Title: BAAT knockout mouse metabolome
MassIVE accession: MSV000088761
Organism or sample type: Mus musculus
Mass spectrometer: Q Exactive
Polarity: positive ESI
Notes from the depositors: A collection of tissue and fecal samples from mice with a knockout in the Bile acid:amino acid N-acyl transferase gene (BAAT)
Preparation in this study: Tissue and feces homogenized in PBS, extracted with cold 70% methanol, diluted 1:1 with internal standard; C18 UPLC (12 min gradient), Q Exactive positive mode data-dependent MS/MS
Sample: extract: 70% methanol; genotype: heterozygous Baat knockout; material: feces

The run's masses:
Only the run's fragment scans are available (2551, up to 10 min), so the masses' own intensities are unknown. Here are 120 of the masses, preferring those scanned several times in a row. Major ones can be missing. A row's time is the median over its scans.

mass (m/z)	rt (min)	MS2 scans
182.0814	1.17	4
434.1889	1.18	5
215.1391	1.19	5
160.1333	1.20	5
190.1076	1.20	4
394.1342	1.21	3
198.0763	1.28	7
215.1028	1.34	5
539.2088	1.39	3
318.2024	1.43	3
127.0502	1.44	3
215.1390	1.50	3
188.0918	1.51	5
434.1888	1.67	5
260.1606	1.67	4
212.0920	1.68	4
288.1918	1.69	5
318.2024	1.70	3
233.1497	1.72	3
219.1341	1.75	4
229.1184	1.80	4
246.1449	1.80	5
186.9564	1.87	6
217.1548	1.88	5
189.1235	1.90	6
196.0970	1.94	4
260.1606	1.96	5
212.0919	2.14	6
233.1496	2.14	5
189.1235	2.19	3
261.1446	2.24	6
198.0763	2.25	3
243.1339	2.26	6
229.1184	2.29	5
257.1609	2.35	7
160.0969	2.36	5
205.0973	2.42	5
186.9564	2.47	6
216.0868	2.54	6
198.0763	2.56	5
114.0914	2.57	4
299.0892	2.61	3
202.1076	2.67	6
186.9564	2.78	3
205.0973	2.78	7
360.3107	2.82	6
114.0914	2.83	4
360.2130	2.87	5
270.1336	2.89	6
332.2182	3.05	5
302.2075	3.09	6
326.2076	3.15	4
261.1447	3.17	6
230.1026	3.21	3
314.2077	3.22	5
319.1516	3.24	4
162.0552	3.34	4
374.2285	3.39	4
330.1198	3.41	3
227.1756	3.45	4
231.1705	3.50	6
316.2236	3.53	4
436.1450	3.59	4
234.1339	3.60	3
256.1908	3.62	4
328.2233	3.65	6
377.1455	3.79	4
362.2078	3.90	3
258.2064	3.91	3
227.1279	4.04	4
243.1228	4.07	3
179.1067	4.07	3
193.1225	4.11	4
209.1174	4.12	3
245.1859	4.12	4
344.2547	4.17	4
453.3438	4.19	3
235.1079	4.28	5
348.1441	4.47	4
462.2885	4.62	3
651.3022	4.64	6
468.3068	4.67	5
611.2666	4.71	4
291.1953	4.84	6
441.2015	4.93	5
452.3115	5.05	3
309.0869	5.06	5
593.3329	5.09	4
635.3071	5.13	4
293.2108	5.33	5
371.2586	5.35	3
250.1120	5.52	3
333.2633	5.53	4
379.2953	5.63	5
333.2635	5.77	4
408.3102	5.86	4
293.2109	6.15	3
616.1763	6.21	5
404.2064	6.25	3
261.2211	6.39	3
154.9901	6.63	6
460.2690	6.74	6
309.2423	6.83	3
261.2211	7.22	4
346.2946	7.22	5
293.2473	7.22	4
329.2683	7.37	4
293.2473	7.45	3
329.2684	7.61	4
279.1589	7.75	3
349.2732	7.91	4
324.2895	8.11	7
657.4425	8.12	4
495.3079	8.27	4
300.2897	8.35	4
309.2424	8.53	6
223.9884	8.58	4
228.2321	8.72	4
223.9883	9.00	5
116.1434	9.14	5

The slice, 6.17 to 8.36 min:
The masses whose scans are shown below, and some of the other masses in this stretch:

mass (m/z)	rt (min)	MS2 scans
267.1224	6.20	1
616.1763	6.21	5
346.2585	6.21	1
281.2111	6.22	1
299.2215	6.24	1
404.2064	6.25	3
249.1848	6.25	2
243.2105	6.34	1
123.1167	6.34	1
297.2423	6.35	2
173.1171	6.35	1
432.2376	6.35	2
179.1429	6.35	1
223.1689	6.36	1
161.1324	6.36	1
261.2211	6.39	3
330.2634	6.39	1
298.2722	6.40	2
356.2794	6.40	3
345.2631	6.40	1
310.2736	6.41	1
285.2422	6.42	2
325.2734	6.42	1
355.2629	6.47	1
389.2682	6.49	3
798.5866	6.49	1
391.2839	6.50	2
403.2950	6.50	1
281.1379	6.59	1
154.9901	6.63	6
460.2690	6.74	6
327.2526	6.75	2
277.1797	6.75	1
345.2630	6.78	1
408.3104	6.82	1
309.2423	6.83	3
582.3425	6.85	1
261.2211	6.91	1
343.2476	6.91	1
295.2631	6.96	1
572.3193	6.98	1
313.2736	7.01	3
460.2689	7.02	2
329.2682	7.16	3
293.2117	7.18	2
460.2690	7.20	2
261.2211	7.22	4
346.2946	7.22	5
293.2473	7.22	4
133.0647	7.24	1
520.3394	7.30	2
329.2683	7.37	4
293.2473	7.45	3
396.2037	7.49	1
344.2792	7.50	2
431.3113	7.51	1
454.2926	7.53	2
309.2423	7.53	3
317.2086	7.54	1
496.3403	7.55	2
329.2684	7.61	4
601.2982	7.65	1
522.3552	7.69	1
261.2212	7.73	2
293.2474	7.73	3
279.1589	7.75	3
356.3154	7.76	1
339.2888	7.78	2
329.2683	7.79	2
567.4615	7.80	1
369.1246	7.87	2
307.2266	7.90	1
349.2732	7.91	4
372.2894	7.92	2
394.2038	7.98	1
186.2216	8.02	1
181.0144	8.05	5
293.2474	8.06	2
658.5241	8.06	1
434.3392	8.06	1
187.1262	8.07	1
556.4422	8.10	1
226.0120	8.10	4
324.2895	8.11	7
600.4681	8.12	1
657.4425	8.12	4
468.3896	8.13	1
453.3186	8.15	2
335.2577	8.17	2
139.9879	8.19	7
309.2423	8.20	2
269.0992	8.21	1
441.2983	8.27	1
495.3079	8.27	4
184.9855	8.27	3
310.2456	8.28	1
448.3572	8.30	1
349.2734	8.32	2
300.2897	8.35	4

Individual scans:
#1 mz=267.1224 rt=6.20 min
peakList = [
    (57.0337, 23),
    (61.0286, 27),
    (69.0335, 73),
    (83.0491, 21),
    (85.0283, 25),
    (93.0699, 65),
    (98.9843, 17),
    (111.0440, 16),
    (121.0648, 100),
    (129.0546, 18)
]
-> Composition C14H19O5+; not identified further. Confidence 1.00.
Fragment ions: 129.0546 C6H9O3+ (loss of C8H10O2) | 121.0648 C8H9O+ (loss of C6H10O4) | 111.0440 C6H7O2+ (loss of C8H12O3) | 93.0699 C7H9+ (loss of C7H10O5) | 85.0283 C4H5O2+ (loss of C10H14O3) | 83.0491 C5H7O+ (loss of C9H12O4) | 69.0335 C4H5O+ (loss of C10H14O4) | 61.0286 C2H5O2+ | 57.0337 C3H5O+
Possible structures for C14H20O6 [M+H-H2O]+ (probability): Cc1ccc(C2OC(CO)C(O)C(C(O)CO)O2)cc1: 0.06 | Cc1ccc(C2OCC(O)C(C(O)C(O)CO)O2)cc1: 0.06 | none of these: 0.88

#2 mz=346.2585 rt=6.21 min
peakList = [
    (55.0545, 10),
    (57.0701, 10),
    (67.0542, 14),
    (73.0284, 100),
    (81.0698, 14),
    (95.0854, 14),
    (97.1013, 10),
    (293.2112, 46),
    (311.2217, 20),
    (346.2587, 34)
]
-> Composition C18H36NO5+; not identified further. Confidence 0.95.
Fragment ions: 346.2587 C18H36NO5+ precursor | 311.2217 C18H31O4+ (loss of H2O + NH3) | 293.2112 C18H29O3+ (loss of 2 H2O + NH3) | 97.1013 C7H13+ | 95.0854 C7H11+ | 81.0698 C6H9+ | 73.0284 C3H5O2+ | 67.0542 C5H7+ | 57.0701 C4H9+ | 55.0545 C4H7+

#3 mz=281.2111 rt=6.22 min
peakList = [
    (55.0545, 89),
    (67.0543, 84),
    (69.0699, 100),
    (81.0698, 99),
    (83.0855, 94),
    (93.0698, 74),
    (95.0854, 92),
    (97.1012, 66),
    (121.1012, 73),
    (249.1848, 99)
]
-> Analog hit: FA 18:3;O | [M+H]+ | delta -14.0157 | -CH2. 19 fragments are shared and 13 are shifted. Ion C17H29O3+, neutral C17H28O3. The formula is firmer than the structure.
Fragment ions: 121.1012 C9H13+ (loss of C8H16O3) | 97.1012 C7H13+ (loss of C10H16O3) | 95.0854 C7H11+ (loss of C10H18O3) | 93.0698 C7H9+ (loss of C10H20O3) | 83.0855 C6H11+ (loss of C11H18O3) | 81.0698 C6H9+ | 69.0699 C5H9+ | 67.0543 C5H7+ | 55.0545 C4H7+

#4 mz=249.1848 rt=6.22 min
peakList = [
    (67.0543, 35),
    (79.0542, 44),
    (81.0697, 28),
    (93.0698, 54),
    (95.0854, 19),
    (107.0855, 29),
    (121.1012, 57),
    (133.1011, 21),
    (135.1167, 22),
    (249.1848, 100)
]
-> Composition C16H25O2+; not identified further. Confidence 1.00.
Fragment ions: 249.1848 C16H25O2+ precursor | 135.1167 C10H15+ (loss of C6H10O2) | 133.1011 C10H13+ (loss of C6H12O2) | 121.1012 C9H13+ (loss of C7H12O2) | 107.0855 C8H11+ (loss of C8H14O2) | 95.0854 C7H11+ (loss of C9H14O2) | 93.0698 C7H9+ (loss of C9H16O2) | 81.0697 C6H9+ (loss of C10H16O2) | 79.0542 C6H7+ (loss of C10H18O2) | 67.0543 C5H7+ (loss of C11H18O2)

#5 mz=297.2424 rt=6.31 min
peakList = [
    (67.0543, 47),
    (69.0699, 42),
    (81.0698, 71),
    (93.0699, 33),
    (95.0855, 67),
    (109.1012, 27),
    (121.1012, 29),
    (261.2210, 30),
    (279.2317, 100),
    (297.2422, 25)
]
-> Composition C18H33O3+; not identified further. Confidence 1.00.
Fragment ions: 297.2422 C18H33O3+ precursor | 279.2317 C18H31O2+ (loss of H2O) | 261.2210 C18H29O+ (loss of 2 H2O) | 121.1012 C9H13+ (loss of C9H20O3) | 109.1012 C8H13+ (loss of C10H20O3) | 95.0855 C7H11+ | 93.0699 C7H9+ | 81.0698 C6H9+ | 69.0699 C5H9+ | 67.0543 C5H7+

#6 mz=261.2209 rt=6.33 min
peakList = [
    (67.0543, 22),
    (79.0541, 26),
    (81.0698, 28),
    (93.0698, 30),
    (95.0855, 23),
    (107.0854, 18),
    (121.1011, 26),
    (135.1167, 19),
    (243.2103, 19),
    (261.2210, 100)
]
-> Composition C18H29O+; not identified further. Confidence 1.00.
Fragment ions: 261.2210 C18H29O+ precursor | 243.2103 C18H27+ (loss of H2O) | 135.1167 C10H15+ (loss of C8H14O) | 121.1011 C9H13+ (loss of C9H16O) | 107.0854 C8H11+ (loss of C10H18O) | 95.0855 C7H11+ (loss of C11H18O) | 93.0698 C7H9+ (loss of C11H20O) | 81.0698 C6H9+ (loss of C12H20O) | 79.0541 C6H7+ (loss of C12H22O) | 67.0543 C5H7+ (loss of C13H22O)

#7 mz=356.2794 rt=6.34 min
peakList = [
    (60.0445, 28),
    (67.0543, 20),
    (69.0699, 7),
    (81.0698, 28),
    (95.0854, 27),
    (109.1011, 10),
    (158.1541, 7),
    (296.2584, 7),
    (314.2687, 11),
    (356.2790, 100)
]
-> Composition C20H38NO4+; not identified further. Confidence 1.00.
Fragment ions: 356.2790 C20H38NO4+ precursor | 314.2687 C18H36NO3+ (loss of C2H2O) | 296.2584 C18H34NO2+ (loss of C2H4O2) | 158.1541 C9H20NO+ (loss of C11H18O3) | 109.1011 C8H13+ | 95.0854 C7H11+ | 81.0698 C6H9+ | 69.0699 C5H9+ | 67.0543 C5H7+ | 60.0445 C2H6NO+

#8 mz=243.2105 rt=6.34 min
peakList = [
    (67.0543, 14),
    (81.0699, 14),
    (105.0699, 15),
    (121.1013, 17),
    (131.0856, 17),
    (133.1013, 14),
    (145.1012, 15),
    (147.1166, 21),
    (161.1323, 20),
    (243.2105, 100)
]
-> Precursor ion composition C18H27+; no structure assigned.
Fragment ions: 243.2105 C18H27+ precursor | 161.1323 C12H17+ (loss of C6H10) | 147.1166 C11H15+ (loss of C7H12) | 145.1012 C11H13+ (loss of C7H14) | 133.1013 C10H13+ (loss of C8H14) | 131.0856 C10H11+ (loss of C8H16) | 121.1013 C9H13+ (loss of C9H14) | 105.0699 C8H9+ (loss of C10H18) | 81.0699 C6H9+ (loss of C12H18) | 67.0543 C5H7+ (loss of C13H20)

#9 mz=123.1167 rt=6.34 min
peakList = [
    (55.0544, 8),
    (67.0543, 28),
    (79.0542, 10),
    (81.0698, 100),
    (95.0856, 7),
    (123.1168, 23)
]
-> Composition C9H15+; not identified further. Confidence 1.00.
Fragment ions: 123.1168 C9H15+ precursor | 95.0856 C7H11+ (loss of C2H4) | 81.0698 C6H9+ (loss of C3H6) | 79.0542 C6H7+ (loss of C3H8) | 67.0543 C5H7+ (loss of C4H8) | 55.0544 C4H7+ (loss of C5H8)

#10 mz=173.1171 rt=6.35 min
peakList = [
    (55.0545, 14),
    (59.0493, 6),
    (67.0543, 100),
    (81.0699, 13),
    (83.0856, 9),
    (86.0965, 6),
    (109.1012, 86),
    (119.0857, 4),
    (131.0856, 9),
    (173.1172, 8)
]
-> Composition C9H17O3+; not identified further. Confidence 1.00.
Fragment ions: 173.1172 C9H17O3+ precursor | 119.0857 C9H11+ (loss of 3 H2O) | 109.1012 C8H13+ (loss of CH2O2 + H2O) | 83.0856 C6H11+ (loss of C3H6O3) | 81.0699 C6H9+ (loss of C3H8O3) | 67.0543 C5H7+ (loss of C4H10O3) | 59.0493 C3H7O+ (loss of C6H10O2) | 55.0545 C4H7+ (loss of C5H10O3)

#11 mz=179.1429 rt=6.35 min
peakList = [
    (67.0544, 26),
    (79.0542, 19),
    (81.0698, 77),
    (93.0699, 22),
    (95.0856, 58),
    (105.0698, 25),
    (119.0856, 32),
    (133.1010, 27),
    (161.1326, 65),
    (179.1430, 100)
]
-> Level 3: related to the [M+H-2H2O]+ ion of 12-Hydroxy lauric acid, O=C(O)CCCCCCCCCCCO, with -H2 (-2.0157 Da). 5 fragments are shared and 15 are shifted. Ion formula C12H19O+. The scaffold is a hypothesis.
Fragment ions: 179.1430 C12H19O+ precursor | 161.1326 C12H17+ (loss of H2O) | 133.1010 C10H13+ (loss of C2H6O) | 119.0856 C9H11+ (loss of C3H8O) | 105.0698 C8H9+ (loss of C4H10O) | 95.0856 C7H11+ (loss of C5H8O) | 93.0699 C7H9+ (loss of C5H10O) | 81.0698 C6H9+ (loss of C6H10O) | 79.0542 C6H7+ (loss of C6H12O) | 67.0544 C5H7+ (loss of C7H12O)

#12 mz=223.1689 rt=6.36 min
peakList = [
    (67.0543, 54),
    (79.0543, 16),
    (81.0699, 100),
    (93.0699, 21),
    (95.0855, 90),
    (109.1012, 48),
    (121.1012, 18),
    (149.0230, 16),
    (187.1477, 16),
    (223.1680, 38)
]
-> Composition C14H23O2+; not identified further. Confidence 1.00.
Fragment ions: 223.1680 C14H23O2+ precursor | 187.1477 C14H19+ (loss of 2 H2O) | 121.1012 C9H13+ (loss of C5H10O2) | 109.1012 C8H13+ (loss of C6H10O2) | 95.0855 C7H11+ (loss of C7H12O2) | 93.0699 C7H9+ (loss of C7H14O2) | 81.0699 C6H9+ (loss of C8H14O2) | 79.0543 C6H7+ (loss of C8H16O2) | 67.0543 C5H7+ (loss of C9H16O2)

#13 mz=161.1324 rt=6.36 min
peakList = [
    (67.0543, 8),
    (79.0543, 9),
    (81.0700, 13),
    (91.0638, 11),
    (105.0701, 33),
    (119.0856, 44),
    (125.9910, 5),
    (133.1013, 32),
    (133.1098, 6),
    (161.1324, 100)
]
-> Composition C12H17+; not identified further. Confidence 1.00.
Fragment ions: 161.1324 C12H17+ precursor | 133.1013 C10H13+ (loss of C2H4) | 119.0856 C9H11+ (loss of C3H6) | 105.0701 C8H9+ (loss of C4H8) | 81.0700 C6H9+ (loss of C6H8) | 79.0543 C6H7+ (loss of C6H10) | 67.0543 C5H7+ (loss of C7H10)

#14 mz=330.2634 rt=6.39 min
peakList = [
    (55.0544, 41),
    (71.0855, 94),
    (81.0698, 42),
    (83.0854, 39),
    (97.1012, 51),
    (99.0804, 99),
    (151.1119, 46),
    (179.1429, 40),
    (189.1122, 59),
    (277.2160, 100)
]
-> C18H36NO4+; most likely C18H32O4 as [M+NH4]+. No structure assigned. Confidence 0.98.
Fragment ions: 277.2160 C18H29O2+ (loss of 2 H2O + NH3) | 189.1122 C9H17O4+ (loss of C9H19N) | 179.1429 C12H19O+ | 151.1119 C10H15O+ | 99.0804 C6H11O+ | 97.1012 C7H13+ | 83.0854 C6H11+ | 81.0698 C6H9+ | 71.0855 C5H11+ | 55.0544 C4H7+

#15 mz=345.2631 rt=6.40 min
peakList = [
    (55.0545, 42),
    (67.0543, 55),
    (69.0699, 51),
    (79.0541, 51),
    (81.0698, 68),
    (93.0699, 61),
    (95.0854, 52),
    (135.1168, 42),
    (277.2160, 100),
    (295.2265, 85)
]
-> C19H37O5+; most likely C19H36O5 as [M+H]+. No structure assigned. Confidence 0.98. Likely class: Fatty Acyls.
Fragment ions: 295.2265 C18H31O3+ | 277.2160 C18H29O2+ | 135.1168 C10H15+ | 95.0854 C7H11+ | 93.0699 C7H9+ | 81.0698 C6H9+ | 79.0541 C6H7+ | 69.0699 C5H9+ | 67.0543 C5H7+ | 55.0545 C4H7+

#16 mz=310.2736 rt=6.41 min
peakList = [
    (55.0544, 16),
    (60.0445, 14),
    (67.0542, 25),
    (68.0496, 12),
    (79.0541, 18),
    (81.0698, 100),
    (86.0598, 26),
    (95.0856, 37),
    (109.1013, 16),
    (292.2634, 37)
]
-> Composition C19H36NO2+; not identified further. Confidence 1.00.
Fragment ions: 292.2634 C19H34NO+ (loss of H2O) | 109.1013 C8H13+ | 95.0856 C7H11+ | 86.0598 C4H8NO+ | 81.0698 C6H9+ | 79.0541 C6H7+ | 68.0496 C4H6N+ | 67.0542 C5H7+ | 60.0445 C2H6NO+ | 55.0544 C4H7+

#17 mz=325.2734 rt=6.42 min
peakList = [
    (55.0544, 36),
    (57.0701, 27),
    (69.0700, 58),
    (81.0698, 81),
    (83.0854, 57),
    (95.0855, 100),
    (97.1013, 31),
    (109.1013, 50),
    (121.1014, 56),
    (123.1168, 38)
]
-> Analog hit: FA 16:1 | [M+H-H2O]+ | delta +88.0524 | +C4H8O2. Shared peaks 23, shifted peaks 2. That gives C20H37O3+. Treat the relationship as a lead only.
Fragment ions: 123.1168 C9H15+ | 121.1014 C9H13+ | 109.1013 C8H13+ | 97.1013 C7H13+ | 95.0855 C7H11+ | 83.0854 C6H11+ | 81.0698 C6H9+ | 69.0700 C5H9+ | 57.0701 C4H9+ | 55.0544 C4H7+

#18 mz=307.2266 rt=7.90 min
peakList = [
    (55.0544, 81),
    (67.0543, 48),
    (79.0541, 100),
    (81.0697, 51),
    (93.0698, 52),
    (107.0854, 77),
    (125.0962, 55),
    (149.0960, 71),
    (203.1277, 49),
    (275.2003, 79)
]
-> A weak lead: FA 18:4;O methyl ester, C19H30O3, [M+H]+. Confidence 0.51.
Fragment ions: 275.2003 C18H27O2+ (loss of CH4O) | 149.0960 C10H13O+ (loss of C9H18O2) | 125.0962 C8H13O+ (loss of C11H18O2) | 107.0854 C8H11+ | 93.0698 C7H9+ | 81.0697 C6H9+ | 79.0541 C6H7+ | 67.0543 C5H7+ | 55.0544 C4H7+

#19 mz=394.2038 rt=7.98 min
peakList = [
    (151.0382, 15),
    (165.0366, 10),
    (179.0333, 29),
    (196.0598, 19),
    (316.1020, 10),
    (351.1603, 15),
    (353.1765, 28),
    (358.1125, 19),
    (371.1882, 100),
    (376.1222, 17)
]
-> No formula scored well. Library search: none.

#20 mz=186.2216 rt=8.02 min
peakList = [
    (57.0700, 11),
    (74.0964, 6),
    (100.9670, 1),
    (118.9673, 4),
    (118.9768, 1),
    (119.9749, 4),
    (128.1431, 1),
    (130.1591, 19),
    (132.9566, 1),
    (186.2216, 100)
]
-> Composition C12H28N+; not identified further. Confidence 0.98. Likely class: Organonitrogen compounds. A better scan would help confirm this.
Fragment ions: 186.2216 C12H28N+ precursor | 130.1591 C8H20N+ (loss of C4H8) | 128.1431 C8H18N+ (loss of C4H10) | 74.0964 C4H12N+ (loss of C8H16) | 57.0700 C4H9+ (loss of C8H19N)

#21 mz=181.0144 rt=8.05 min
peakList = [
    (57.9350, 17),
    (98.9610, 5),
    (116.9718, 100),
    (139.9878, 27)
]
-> Reads as inorganic or metal-containing ion. Confidence 0.80.

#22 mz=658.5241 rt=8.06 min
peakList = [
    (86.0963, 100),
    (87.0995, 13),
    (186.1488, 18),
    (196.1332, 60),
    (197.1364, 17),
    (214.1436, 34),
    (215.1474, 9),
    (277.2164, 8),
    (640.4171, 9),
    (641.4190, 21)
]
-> Tentative composition C37H72NO8+. A better scan would help confirm this. Confidence 0.89.
Fragment ions: 277.2164 C18H29O2+ | 214.1436 C11H20NO3+ | 196.1332 C11H18NO2+ | 186.1488 C10H20NO2+

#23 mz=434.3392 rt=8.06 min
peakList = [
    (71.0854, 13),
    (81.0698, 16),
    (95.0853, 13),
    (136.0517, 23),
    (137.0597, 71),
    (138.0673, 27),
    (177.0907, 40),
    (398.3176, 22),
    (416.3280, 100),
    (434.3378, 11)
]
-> Losses from the precursor: H2O to 416.3280, 2 H2O to 398.3176. Ranked ion formulas (unconfirmed): C25H44N3O3+ 0.53. If right, neutral C25H43N3O3, [M+H]+. If C25H44N3O3+: assigned ions: 416.3280 C25H42N3O2+, 398.3176 C25H40N3O+, 177.0907 C11H13O2+, 137.0597 C8H9O2+, 95.0853 C7H11+, 81.0698 C6H9+, 71.0854 C5H11+. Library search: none.

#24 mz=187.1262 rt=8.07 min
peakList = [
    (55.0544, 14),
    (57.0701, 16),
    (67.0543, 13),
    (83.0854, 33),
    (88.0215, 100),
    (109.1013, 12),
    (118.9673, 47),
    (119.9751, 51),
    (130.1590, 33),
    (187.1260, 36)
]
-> [M+H]+ of C9H18N2S; best candidate, uncertain: 3-cyclohexyl-1,1-dimethylthiourea, CN(C)C(=S)NC1CCCCC1. A better scan would help confirm this. Confidence 0.69.
Fragment ions: 187.1260 C9H19N2S+ precursor | 109.1013 C8H13+ (loss of CH6N2S) | 88.0215 C3H6NS+ (loss of C6H13N) | 83.0854 C6H11+ (loss of C3H8N2S) | 67.0543 C5H7+ (loss of C4H12N2S) | 57.0701 C4H9+ (loss of C5H10N2S) | 55.0544 C4H7+ (loss of C5H12N2S)
Possible structures for C9H18N2S [M+H]+ (probability): 3-cyclohexyl-1,1-dimethylthiourea, CN(C)C(=S)NC1CCCCC1: 0.69 | none of these: 0.31

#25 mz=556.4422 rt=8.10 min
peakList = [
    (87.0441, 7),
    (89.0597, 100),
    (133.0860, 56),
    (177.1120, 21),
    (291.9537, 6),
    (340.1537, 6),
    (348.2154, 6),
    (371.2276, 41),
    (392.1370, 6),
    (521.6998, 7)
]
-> Likely Octaethylene glycol monododecyl ether, CCCCCCCCCCCCOCCOCCOCCOCCOCCOCCOCCOCCO or a close isomer (C28H58O9, [M+NH4]+). Confidence 0.74. Likely class: Organooxygen compounds.
Fragment ions: 371.2276 C16H35O9+ (loss of C12H27N) | 177.1120 C8H17O4+ | 133.0860 C6H13O3+ | 89.0597 C4H9O2+ | 87.0441 C4H7O2+

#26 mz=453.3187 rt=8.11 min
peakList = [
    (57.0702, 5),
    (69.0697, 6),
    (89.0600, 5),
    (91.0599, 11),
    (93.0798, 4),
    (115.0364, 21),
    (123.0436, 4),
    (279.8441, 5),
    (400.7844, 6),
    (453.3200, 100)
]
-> C24H46NaO6+; most likely C24H46O6 as [M+Na]+. No structure assigned. Confidence 0.70.
Fragment ions: 453.3200 C24H46NaO6+ precursor | 123.0436 C7H7O2+ | 115.0364 C3H8NaO3+ | 69.0697 C5H9+ | 57.0702 C4H9+
Possible structures for C24H46O6 [M+Na]+ (probability): Sorbitan stearate, CCCCCCCCCCCCCCCCCC(=O)OCC(O)C1OCC(O)C1O: 0.29 | none of these: 0.71

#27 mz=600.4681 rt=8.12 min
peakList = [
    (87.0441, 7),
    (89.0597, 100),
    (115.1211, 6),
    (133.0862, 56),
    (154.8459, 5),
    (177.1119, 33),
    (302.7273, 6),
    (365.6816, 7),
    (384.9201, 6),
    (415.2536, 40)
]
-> Likely Polidocanol, CCCCCCCCCCCCOCCOCCOCCOCCOCCOCCOCCOCCOCCO or a close isomer (C30H62O10, [M+NH4]+). Confidence 0.84. Likely class: Organooxygen compounds.
Fragment ions: 415.2536 C18H39O10+ (loss of C12H27N) | 177.1119 C8H17O4+ | 133.0862 C6H13O3+ | 89.0597 C4H9O2+ | 87.0441 C4H7O2+

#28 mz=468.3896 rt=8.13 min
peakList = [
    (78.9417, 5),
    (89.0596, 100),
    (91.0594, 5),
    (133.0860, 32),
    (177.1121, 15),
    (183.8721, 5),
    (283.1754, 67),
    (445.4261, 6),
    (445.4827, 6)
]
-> C24H54NO7+; most likely C24H50O7 as [M+NH4]+. No structure assigned. Confidence 0.88. Likely class: Organooxygen compounds.
Fragment ions: 283.1754 C12H27O7+ (loss of C12H27N)
Possible structures for C24H50O7 [M+NH4]+ (probability): Hexaethylene glycol monododecyl ether, CCCCCCCCCCCCOCCOCCOCCOCCOCCOCCO: 0.15 | CCCCCCCCCCC(C)OCCOCCOCCOCCOCCOCCO (in silico): 0.05 | CCCCCCCC(CCCC)OCCOCCOCCOCCOCCOCCO: 0.04 | none of these: 0.76

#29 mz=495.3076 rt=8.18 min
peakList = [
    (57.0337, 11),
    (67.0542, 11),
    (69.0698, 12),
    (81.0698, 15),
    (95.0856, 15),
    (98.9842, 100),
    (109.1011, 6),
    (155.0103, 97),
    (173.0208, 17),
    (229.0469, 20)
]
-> C24H48O8P+; most likely C24H47O8P as [M+H]+. No structure assigned. Confidence 0.99. Likely class: Glycerophospholipids.
Fragment ions: 229.0469 C6H14O7P+ | 173.0208 C3H10O6P+ | 155.0103 C3H8O5P+ | 109.1011 C8H13+ | 98.9842 H4O4P+ | 95.0856 C7H11+ | 81.0698 C6H9+ | 69.0698 C5H9+ | 67.0542 C5H7+ | 57.0337 C3H5O+

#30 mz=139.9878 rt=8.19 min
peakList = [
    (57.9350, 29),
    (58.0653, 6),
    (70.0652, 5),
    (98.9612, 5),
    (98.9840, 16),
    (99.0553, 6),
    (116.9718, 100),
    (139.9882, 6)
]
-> Reads as inorganic or metal-containing ion. A better scan would help confirm this. Confidence 0.78.

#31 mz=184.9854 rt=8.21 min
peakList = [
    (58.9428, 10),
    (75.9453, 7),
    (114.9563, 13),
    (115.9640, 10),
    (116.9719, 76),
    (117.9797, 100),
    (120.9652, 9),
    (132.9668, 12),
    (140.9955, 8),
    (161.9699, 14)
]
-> Reads as inorganic or metal-containing ion. Confidence 0.80.

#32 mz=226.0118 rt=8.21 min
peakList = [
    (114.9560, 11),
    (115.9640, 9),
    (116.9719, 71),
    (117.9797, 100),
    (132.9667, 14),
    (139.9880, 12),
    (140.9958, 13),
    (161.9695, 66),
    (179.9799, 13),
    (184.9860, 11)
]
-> Reads as inorganic or metal-containing ion. Confidence 0.80.

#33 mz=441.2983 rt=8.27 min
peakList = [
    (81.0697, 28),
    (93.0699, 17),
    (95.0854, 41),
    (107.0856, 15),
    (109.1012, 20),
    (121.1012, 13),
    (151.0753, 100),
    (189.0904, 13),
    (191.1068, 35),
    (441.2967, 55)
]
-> Fragments with one fitting formula: 121.1012 C9H13+, 109.1012 C8H13+, 107.0856 C8H11+, 95.0854 C7H11+, 93.0699 C7H9+, 81.0697 C6H9+. Ranked ion formulas (unconfirmed): C28H41O4+ 0.40. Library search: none. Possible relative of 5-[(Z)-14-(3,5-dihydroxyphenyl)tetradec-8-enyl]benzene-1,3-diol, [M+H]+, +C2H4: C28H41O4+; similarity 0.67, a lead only.

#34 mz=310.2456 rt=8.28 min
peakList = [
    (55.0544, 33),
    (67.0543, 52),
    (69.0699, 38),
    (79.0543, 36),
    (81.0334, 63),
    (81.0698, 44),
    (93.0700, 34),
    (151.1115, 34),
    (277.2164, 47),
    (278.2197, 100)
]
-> Composition C19H33O3+; not identified further. What was isolated is the M+1 isotope of that ion. Confidence 0.92.

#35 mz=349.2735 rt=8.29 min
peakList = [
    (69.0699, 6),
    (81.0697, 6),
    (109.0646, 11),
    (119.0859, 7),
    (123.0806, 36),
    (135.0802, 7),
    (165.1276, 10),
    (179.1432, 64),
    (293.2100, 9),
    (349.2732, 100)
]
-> Tentatively 12,15-Epoxy-13,14-dimethyleicosa-10,12,14-trienoic acid, CCCCCc1oc(C=CCCCCCCCCC(=O)O)c(C)c1C or a related isomer (C22H36O3, [M+H]+). Confidence 0.53.
Fragment ions: 349.2732 C22H37O3+ precursor | 293.2100 C18H29O3+ (loss of C4H8) | 179.1432 C12H19O+ (loss of C10H18O2) | 165.1276 C11H17O+ (loss of C11H20O2) | 135.0802 C9H11O+ | 123.0806 C8H11O+ | 119.0859 C9H11+ | 109.0646 C7H9O+ | 81.0697 C6H9+ | 69.0699 C5H9+

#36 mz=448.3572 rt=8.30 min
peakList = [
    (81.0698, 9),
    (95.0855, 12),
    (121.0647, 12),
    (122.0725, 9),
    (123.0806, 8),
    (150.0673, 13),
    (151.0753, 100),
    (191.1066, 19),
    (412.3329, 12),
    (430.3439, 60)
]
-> Fragments with one fitting formula: 123.0806 C8H11O+, 121.0647 C8H9O+, 95.0855 C7H11+, 81.0698 C6H9+. No formula scored well. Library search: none.

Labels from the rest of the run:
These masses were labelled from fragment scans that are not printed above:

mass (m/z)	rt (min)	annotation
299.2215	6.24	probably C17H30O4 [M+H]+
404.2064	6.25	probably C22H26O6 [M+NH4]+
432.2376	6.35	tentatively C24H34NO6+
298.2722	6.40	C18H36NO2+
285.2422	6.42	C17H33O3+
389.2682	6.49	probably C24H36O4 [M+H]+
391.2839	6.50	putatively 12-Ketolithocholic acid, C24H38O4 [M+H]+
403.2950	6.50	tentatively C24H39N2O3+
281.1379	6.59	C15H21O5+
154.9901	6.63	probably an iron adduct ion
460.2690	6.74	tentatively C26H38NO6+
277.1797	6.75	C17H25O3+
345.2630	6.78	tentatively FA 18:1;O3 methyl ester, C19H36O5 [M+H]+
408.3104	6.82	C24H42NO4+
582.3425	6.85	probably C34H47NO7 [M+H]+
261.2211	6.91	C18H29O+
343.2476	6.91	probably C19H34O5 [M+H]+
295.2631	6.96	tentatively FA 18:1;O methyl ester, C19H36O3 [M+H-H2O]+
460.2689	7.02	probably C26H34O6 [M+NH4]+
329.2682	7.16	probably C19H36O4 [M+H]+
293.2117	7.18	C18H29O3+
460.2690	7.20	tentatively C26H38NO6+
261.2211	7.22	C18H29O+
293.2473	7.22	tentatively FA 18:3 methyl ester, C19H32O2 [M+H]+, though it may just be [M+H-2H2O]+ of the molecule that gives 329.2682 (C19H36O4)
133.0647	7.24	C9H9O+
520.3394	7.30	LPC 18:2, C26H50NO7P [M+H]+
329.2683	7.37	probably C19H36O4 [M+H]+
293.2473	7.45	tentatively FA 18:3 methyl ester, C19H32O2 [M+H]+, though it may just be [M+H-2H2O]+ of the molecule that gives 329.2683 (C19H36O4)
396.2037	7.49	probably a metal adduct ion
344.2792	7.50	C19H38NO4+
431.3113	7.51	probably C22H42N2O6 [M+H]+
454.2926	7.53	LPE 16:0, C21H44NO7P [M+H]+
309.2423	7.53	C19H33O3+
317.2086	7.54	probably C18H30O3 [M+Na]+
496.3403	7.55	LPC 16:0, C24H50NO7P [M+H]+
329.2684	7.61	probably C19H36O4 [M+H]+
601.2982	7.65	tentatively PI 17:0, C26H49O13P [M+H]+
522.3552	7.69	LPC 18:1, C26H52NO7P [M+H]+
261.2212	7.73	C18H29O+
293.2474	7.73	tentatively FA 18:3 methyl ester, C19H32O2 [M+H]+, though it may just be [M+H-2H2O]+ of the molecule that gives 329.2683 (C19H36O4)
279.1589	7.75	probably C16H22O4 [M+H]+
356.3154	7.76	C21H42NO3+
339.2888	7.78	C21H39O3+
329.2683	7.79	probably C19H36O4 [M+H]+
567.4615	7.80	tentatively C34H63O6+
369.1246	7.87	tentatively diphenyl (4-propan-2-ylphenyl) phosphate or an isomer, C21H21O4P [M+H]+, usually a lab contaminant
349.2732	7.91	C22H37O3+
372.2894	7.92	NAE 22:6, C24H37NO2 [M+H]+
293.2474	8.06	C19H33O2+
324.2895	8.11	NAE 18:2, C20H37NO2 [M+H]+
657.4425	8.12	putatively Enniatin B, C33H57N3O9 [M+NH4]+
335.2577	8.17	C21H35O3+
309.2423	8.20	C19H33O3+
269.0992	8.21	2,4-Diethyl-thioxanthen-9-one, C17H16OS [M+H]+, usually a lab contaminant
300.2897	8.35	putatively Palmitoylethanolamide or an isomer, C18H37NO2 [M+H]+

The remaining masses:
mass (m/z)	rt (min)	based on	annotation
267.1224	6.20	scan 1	C14H19O5+
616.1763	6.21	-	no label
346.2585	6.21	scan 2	C18H36NO5+
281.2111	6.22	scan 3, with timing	probably [M+H-H2O]+ of the molecule that gives 299.2215 (C17H30O4)
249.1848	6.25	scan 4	C16H25O2+
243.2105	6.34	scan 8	C18H27+
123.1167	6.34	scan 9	C9H15+
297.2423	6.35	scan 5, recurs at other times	C18H33O3+ (perhaps background, or a peak's tail)
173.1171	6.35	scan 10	C9H17O3+
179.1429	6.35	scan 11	C12H19O+
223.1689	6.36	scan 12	C14H23O2+
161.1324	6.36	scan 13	C12H17+
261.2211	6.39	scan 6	C18H29O+
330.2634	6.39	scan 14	probably C18H32O4 [M+NH4]+
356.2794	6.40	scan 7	C20H38NO4+
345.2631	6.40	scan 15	probably C19H36O5 [M+H]+
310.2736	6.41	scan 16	C19H36NO2+
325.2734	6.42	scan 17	C20H37O3+
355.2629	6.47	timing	probably [M+H-2H2O]+ of the molecule that gives 391.2839 (putatively 12-Ketolithocholic acid)
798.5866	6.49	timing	probably [2M+NH4]+ of the molecule that gives 391.2839 (putatively 12-Ketolithocholic acid)
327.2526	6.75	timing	probably [M+H-H2O]+ of the molecule that gives 345.2630 (tentatively FA 18:1;O3 methyl ester)
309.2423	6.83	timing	probably [M+H-2H2O]+ of the molecule that gives 345.2630 (tentatively FA 18:1;O3 methyl ester)
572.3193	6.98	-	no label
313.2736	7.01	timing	probably [M+H]+ of the molecule that gives 295.2631 (tentatively FA 18:1;O methyl ester)
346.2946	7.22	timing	probably [M+NH4]+ of the molecule that gives 329.2682 (C19H36O4)
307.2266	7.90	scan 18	tentatively FA 18:4;O methyl ester, C19H30O3 [M+H]+
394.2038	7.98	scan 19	no label
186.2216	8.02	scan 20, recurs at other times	probably C12H28N+ (perhaps background, or a peak's tail)
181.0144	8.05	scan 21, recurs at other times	probably an inorganic or metal-containing ion (perhaps background, or a peak's tail)
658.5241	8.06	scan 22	tentatively C37H72NO8+
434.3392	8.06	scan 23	no label
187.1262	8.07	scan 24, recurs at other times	tentatively 3-cyclohexyl-1,1-dimethylthiourea, C9H18N2S [M+H]+ (perhaps background, or a peak's tail)
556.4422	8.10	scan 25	likely Octaethylene glycol monododecyl ether or an isomer, C28H58O9 [M+NH4]+, usually a lab contaminant
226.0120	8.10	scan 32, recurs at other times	probably an inorganic or metal-containing ion (perhaps background, or a peak's tail)
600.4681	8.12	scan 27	likely Polidocanol or an isomer, C30H62O10 [M+NH4]+, usually a lab contaminant
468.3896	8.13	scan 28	probably C24H50O7 [M+NH4]+
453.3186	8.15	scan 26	probably C24H46O6 [M+Na]+
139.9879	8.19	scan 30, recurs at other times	probably an inorganic or metal-containing ion (perhaps background, or a peak's tail)
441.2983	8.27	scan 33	no label
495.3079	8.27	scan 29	probably C24H47O8P [M+H]+
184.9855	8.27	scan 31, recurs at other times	probably an inorganic or metal-containing ion (perhaps background, or a peak's tail)
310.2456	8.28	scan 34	perhaps an isotope peak of C19H33O3+
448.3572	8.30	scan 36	no label
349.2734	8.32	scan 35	tentatively 12,15-Epoxy-13,14-dimethyleicosa-10,12,14-trienoic acid or an isomer, C22H36O3 [M+H]+

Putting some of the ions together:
- At 6.24 min, 2 masses probably come from one molecule, C17H30O4: 299.2215 [M+H]+ and 281.2111 [M+H-H2O]+.
- At 6.50 min, 3 masses probably come from one molecule, putatively 12-Ketolithocholic acid (C24H38O4): 391.2839 [M+H]+, 355.2629 [M+H-2H2O]+ and 798.5866 [2M+NH4]+.
- At 6.78 min, 3 masses probably come from one molecule, tentatively FA 18:1;O3 methyl ester (C19H36O5): 345.2630 [M+H]+, 327.2526 [M+H-H2O]+ and 309.2423 [M+H-2H2O]+.
- At 6.96 min, 2 masses probably come from one molecule, tentatively FA 18:1;O methyl ester (C19H36O3): 295.2631 [M+H-H2O]+ and 313.2736 [M+H]+.
- At 7.16 min, 2 masses probably come from one molecule, C19H36O4: 329.2682 [M+H]+ and 346.2946 [M+NH4]+.